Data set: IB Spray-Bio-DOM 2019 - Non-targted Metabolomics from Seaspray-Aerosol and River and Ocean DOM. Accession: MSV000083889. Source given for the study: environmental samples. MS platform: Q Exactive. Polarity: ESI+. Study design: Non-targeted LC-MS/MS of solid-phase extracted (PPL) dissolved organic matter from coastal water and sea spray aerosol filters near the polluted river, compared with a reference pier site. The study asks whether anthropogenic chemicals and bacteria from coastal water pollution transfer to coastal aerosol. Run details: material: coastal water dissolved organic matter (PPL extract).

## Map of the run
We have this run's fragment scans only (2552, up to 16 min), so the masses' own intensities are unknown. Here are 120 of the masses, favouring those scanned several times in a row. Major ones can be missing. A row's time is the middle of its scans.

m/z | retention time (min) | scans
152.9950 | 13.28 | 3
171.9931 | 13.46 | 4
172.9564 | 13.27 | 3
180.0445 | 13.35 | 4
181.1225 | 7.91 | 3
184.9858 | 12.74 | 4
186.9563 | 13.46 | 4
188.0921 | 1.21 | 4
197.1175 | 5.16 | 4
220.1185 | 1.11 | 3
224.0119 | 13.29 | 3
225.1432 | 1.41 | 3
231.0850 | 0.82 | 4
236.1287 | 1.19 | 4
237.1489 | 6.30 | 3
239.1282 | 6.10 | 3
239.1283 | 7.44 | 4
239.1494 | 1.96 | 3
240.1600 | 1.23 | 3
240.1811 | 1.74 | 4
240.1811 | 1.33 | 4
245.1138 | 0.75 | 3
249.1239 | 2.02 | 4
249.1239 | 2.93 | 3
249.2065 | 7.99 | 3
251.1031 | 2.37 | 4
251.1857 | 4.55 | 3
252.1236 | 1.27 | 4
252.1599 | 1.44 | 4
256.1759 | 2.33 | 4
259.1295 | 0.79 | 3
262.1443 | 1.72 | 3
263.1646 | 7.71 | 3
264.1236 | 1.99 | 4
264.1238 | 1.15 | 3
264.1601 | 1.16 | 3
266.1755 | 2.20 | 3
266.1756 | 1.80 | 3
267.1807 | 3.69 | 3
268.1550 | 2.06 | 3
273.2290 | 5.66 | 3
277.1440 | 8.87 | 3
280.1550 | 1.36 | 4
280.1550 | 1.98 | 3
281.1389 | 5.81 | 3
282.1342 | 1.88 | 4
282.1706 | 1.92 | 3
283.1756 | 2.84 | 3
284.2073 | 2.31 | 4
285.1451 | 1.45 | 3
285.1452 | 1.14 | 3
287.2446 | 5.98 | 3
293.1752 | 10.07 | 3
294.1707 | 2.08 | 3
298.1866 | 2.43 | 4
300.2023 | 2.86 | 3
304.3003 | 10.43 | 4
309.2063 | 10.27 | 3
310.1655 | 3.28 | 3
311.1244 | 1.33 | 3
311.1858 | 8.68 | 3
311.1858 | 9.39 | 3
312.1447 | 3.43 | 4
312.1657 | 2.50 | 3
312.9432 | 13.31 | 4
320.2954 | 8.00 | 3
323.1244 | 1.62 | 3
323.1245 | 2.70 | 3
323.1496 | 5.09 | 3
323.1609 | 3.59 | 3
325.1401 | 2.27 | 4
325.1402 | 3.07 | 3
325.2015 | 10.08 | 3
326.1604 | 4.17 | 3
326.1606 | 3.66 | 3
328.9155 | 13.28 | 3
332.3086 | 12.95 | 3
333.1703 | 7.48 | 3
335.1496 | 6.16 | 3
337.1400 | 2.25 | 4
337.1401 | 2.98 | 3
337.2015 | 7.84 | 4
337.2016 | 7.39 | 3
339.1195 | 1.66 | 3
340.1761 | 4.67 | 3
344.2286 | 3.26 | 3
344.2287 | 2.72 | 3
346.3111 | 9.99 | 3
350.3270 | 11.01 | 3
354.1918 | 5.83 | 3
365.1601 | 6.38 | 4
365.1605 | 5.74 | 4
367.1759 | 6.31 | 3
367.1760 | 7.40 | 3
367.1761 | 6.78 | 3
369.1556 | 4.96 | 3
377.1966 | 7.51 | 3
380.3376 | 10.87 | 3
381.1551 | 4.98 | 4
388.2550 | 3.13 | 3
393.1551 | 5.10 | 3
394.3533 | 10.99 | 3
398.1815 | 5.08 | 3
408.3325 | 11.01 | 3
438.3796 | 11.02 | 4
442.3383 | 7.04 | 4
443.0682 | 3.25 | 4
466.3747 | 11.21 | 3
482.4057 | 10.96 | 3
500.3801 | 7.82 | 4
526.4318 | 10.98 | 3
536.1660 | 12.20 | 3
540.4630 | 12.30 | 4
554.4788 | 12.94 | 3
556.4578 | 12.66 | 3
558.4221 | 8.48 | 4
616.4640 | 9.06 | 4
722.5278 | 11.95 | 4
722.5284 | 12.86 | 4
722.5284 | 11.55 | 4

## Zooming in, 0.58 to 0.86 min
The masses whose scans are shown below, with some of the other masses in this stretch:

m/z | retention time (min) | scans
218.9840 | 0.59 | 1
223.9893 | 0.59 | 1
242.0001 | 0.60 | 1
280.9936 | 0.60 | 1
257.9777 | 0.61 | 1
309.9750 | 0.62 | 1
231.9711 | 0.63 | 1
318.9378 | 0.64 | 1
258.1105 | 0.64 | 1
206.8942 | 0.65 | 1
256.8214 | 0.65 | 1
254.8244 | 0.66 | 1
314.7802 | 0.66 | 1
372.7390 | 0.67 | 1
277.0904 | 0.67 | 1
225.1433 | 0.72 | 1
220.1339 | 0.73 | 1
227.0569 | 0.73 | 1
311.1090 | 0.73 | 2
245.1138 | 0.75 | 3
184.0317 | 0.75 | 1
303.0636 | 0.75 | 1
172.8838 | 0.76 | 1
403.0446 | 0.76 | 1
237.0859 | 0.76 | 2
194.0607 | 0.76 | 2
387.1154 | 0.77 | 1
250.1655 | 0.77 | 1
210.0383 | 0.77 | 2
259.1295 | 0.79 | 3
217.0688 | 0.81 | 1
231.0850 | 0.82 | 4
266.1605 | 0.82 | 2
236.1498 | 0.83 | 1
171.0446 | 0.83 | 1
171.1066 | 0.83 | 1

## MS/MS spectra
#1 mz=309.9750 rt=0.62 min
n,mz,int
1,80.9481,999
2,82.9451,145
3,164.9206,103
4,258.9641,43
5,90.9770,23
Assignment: Reads as inorganic or metal-containing ion. Estimated probability 0.80.

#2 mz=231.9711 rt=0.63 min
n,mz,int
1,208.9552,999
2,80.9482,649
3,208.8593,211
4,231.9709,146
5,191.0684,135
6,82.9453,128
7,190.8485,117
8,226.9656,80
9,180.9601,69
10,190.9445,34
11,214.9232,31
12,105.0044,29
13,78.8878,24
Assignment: Reads as inorganic or metal-containing ion. Estimated probability 0.80.

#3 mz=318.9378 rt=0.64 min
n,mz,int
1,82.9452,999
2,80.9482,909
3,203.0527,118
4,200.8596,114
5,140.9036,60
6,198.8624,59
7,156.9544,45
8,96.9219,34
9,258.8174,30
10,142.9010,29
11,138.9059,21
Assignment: Reads as inorganic or metal-containing ion. Estimated probability 0.80.

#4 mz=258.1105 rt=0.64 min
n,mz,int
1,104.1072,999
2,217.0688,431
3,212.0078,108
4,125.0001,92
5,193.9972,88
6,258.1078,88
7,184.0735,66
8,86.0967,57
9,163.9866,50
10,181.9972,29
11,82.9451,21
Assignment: The ion is C8H21NO6P+. Estimated probability 1.00.
Peaks: 86.0967 C5H12N+; 104.1072 C5H14NO+; 125.0001 C2H6O4P+; 184.0735 C5H15NO4P+ (loss of C3H6O2); 258.1078 C8H21NO6P+ (precursor)

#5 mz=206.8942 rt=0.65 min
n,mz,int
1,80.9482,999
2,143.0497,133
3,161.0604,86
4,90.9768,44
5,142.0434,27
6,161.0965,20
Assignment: Reads as salt cluster ion (CHO2Cl2Na4+). Estimated probability 0.94.

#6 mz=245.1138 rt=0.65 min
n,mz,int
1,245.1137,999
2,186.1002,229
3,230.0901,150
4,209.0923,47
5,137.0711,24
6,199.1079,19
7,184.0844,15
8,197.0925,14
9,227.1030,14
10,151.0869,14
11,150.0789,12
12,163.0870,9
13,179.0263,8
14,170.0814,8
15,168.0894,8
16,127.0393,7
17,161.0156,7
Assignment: Likely Palythine, COC1=C(NCC(=O)O)CC(O)(CO)CC1=N (C10H16N2O5, [M+H]+). Estimated probability 0.79. Likely class: Carboxylic acids and derivatives.
Candidates for C10H16N2O5 [M+H]+, with the chance of each: Palythine, COC1=C(NCC(=O)O)CC(O)(CO)CC1=N 79%; not listed 21%
Peaks: 137.0711 C7H9N2O+; 151.0869 C8H11N2O+ (loss of C2H6O4); 197.0925 C9H13N2O3+ (loss of CH4O2); 199.1079 C9H15N2O3+ (loss of CH2O2); 209.0923 C10H13N2O3+ (loss of 2 H2O); 227.1030 C10H15N2O4+ (loss of H2O); 230.0901 C9H14N2O5+•; 245.1137 C10H17N2O5+ (precursor)

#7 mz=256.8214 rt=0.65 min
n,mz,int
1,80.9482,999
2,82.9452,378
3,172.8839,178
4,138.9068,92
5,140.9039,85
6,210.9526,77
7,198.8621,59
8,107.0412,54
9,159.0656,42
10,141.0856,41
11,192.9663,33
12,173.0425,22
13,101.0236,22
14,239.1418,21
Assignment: Reads as inorganic or metal-containing ion. Estimated probability 0.80.

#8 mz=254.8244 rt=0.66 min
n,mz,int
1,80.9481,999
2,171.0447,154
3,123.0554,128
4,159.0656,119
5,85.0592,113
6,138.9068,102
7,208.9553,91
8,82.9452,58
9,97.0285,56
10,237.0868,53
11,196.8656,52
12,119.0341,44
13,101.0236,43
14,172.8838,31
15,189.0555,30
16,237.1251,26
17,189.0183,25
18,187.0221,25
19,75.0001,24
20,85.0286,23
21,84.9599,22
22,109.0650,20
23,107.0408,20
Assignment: Reads as inorganic or metal-containing ion. Estimated probability 0.80.

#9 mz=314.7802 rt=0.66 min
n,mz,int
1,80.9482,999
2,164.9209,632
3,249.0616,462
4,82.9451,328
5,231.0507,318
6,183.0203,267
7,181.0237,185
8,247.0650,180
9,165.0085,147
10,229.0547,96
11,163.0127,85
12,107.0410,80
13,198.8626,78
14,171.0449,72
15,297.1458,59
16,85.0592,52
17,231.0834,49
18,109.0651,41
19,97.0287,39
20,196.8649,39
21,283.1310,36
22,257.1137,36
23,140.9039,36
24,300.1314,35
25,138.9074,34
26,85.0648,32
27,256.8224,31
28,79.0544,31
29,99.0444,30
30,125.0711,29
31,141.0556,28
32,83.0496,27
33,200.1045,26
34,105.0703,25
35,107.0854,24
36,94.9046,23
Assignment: Reads as inorganic or metal-containing ion. A better scan would help confirm this. Estimated probability 0.78.

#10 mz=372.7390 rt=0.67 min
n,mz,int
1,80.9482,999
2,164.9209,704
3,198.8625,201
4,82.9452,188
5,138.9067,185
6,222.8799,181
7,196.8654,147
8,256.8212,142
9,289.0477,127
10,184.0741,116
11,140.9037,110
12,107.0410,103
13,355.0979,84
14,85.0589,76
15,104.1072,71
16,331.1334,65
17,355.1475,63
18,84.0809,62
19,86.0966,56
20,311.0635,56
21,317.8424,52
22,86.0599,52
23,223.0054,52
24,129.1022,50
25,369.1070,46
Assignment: Reads as inorganic or metal-containing ion. Estimated probability 0.80.

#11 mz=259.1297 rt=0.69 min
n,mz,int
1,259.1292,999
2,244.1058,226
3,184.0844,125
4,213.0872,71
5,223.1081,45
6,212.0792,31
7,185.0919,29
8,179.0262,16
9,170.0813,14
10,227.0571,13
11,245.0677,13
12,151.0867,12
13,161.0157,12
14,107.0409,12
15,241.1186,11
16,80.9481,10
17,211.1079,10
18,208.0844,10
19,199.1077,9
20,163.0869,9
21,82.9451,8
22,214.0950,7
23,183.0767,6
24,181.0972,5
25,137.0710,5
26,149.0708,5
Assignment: Likely formula C11H18N2O5 ([M+H]+, ion C11H19N2O5+). Estimated probability 0.99.
Candidates for C11H18N2O5 [M+H]+, with the chance of each: aplysiapalythine C, CN=C1CC(O)(CO)CC(NCC(=O)O)=C1OC 29%; COC1=C(NC=C(O)CO)CC(O)(CO)CC1=N (in silico) 6%; not listed 65%
Peaks: 151.0867 C8H11N2O+; 163.0869 C9H11N2O+; 170.0813 C8H12NO3+ (loss of C3H7NO2); 184.0844 C8H12N2O3+•; 185.0919 C8H13N2O3+ (loss of C3H6O2); 199.1077 C9H15N2O3+ (loss of C2H4O2); 211.1079 C10H15N2O3+ (loss of CH4O2); 212.0792 C9H12N2O4+•; 213.0872 C9H13N2O4+ (loss of C2H6O); 223.1081 C11H15N2O3+ (loss of 2 H2O); 241.1186 C11H17N2O4+ (loss of H2O); 244.1058 C10H16N2O5+•; 259.1292 C11H19N2O5+ (precursor)

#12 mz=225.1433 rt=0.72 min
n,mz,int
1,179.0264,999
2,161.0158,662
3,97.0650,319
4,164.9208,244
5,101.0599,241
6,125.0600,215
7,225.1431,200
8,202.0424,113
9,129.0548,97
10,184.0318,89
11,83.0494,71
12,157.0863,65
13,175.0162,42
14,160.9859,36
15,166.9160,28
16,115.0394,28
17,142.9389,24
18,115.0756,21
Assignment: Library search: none. No formula scored well.

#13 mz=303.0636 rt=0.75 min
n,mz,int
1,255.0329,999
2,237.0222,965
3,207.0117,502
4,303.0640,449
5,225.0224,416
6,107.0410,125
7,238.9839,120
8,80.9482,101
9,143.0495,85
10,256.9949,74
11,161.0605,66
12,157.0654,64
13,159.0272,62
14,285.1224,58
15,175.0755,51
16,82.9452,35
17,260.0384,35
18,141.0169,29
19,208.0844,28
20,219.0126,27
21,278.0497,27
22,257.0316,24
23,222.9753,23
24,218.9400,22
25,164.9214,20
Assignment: Tentative composition C14H16KO5+. This ion alone may not settle the call. Some main peaks are unassigned, so the spectrum may be mixed.

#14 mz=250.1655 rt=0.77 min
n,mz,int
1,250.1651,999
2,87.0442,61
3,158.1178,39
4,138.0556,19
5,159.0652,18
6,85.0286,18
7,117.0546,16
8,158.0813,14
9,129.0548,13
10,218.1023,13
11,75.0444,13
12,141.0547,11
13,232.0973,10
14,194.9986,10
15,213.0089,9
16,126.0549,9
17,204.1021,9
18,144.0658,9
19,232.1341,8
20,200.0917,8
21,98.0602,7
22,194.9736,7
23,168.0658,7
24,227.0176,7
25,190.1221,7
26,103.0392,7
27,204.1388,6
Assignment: The ion is C11H24NO5+. This ion alone may not settle the call. Estimated probability 0.92.
Peaks: 75.0444 C3H7O2+; 85.0286 C4H5O2+; 87.0442 C4H7O2+; 98.0602 C5H8NO+; 103.0392 C4H7O3+; 117.0546 C5H9O3+; 126.0549 C6H8NO2+; 129.0548 C6H9O3+; 158.1178 C8H16NO2+ (loss of C3H8O3); 250.1651 C11H24NO5+ (precursor)

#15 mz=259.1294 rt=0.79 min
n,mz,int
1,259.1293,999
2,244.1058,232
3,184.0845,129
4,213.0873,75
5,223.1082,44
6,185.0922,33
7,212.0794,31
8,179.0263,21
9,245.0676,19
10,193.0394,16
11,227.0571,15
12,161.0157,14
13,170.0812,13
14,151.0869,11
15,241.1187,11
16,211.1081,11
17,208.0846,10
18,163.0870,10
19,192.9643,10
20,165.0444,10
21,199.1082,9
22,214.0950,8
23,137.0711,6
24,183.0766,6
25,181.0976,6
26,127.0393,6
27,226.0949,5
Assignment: Likely formula C11H18N2O5 ([M+H]+, ion C11H19N2O5+). Estimated probability 0.99.
Candidates for C11H18N2O5 [M+H]+, with the chance of each: aplysiapalythine C, CN=C1CC(O)(CO)CC(NCC(=O)O)=C1OC 29%; COC1=C(NC=C(O)CO)CC(O)(CO)CC1=N (in silico) 6%; not listed 65%
Peaks: 151.0869 C8H11N2O+; 163.0870 C9H11N2O+; 170.0812 C8H12NO3+ (loss of C3H7NO2); 184.0845 C8H12N2O3+•; 185.0922 C8H13N2O3+ (loss of C3H6O2); 211.1081 C10H15N2O3+ (loss of CH4O2); 212.0794 C9H12N2O4+•; 213.0873 C9H13N2O4+ (loss of C2H6O); 223.1082 C11H15N2O3+ (loss of 2 H2O); 241.1187 C11H17N2O4+ (loss of H2O); 244.1058 C10H16N2O5+•; 259.1293 C11H19N2O5+ (precursor)

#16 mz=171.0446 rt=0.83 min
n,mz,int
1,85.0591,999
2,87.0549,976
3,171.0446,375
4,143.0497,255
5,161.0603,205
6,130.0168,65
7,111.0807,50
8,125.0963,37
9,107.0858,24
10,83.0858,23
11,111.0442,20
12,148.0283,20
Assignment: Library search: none. No formula scored well. Mass differences fit CO to 143.0497.

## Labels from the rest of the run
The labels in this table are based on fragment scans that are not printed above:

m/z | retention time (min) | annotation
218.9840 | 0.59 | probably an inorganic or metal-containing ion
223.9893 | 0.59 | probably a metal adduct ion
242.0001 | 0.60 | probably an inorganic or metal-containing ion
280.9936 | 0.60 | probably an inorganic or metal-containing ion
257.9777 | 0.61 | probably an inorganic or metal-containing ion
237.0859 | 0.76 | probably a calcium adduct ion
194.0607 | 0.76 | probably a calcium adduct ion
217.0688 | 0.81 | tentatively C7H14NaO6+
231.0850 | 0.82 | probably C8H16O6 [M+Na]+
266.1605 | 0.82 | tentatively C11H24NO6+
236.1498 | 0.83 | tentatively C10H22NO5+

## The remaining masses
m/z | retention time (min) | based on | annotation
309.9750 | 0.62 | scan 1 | probably an inorganic or metal-containing ion
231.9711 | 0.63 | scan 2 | probably an inorganic or metal-containing ion
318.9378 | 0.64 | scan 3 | probably an inorganic or metal-containing ion
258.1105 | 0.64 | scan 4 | C8H21NO6P+
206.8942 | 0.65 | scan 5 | probably a salt cluster ion
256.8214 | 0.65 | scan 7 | probably an inorganic or metal-containing ion
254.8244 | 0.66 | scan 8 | probably an inorganic or metal-containing ion
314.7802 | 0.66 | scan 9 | probably an inorganic or metal-containing ion
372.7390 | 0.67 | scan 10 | probably an inorganic or metal-containing ion
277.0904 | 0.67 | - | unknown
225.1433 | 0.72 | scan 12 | unknown
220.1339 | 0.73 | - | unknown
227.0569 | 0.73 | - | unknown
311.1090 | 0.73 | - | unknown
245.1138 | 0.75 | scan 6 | likely Palythine, C10H16N2O5 [M+H]+
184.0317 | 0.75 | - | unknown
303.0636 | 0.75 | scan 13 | tentatively C14H16KO5+ (the spectrum may be mixed)
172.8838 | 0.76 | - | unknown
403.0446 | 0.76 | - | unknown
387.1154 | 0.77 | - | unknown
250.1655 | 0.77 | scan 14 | probably C11H24NO5+
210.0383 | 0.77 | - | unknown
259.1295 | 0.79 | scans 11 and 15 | probably C11H18N2O5 [M+H]+
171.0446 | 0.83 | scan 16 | unknown
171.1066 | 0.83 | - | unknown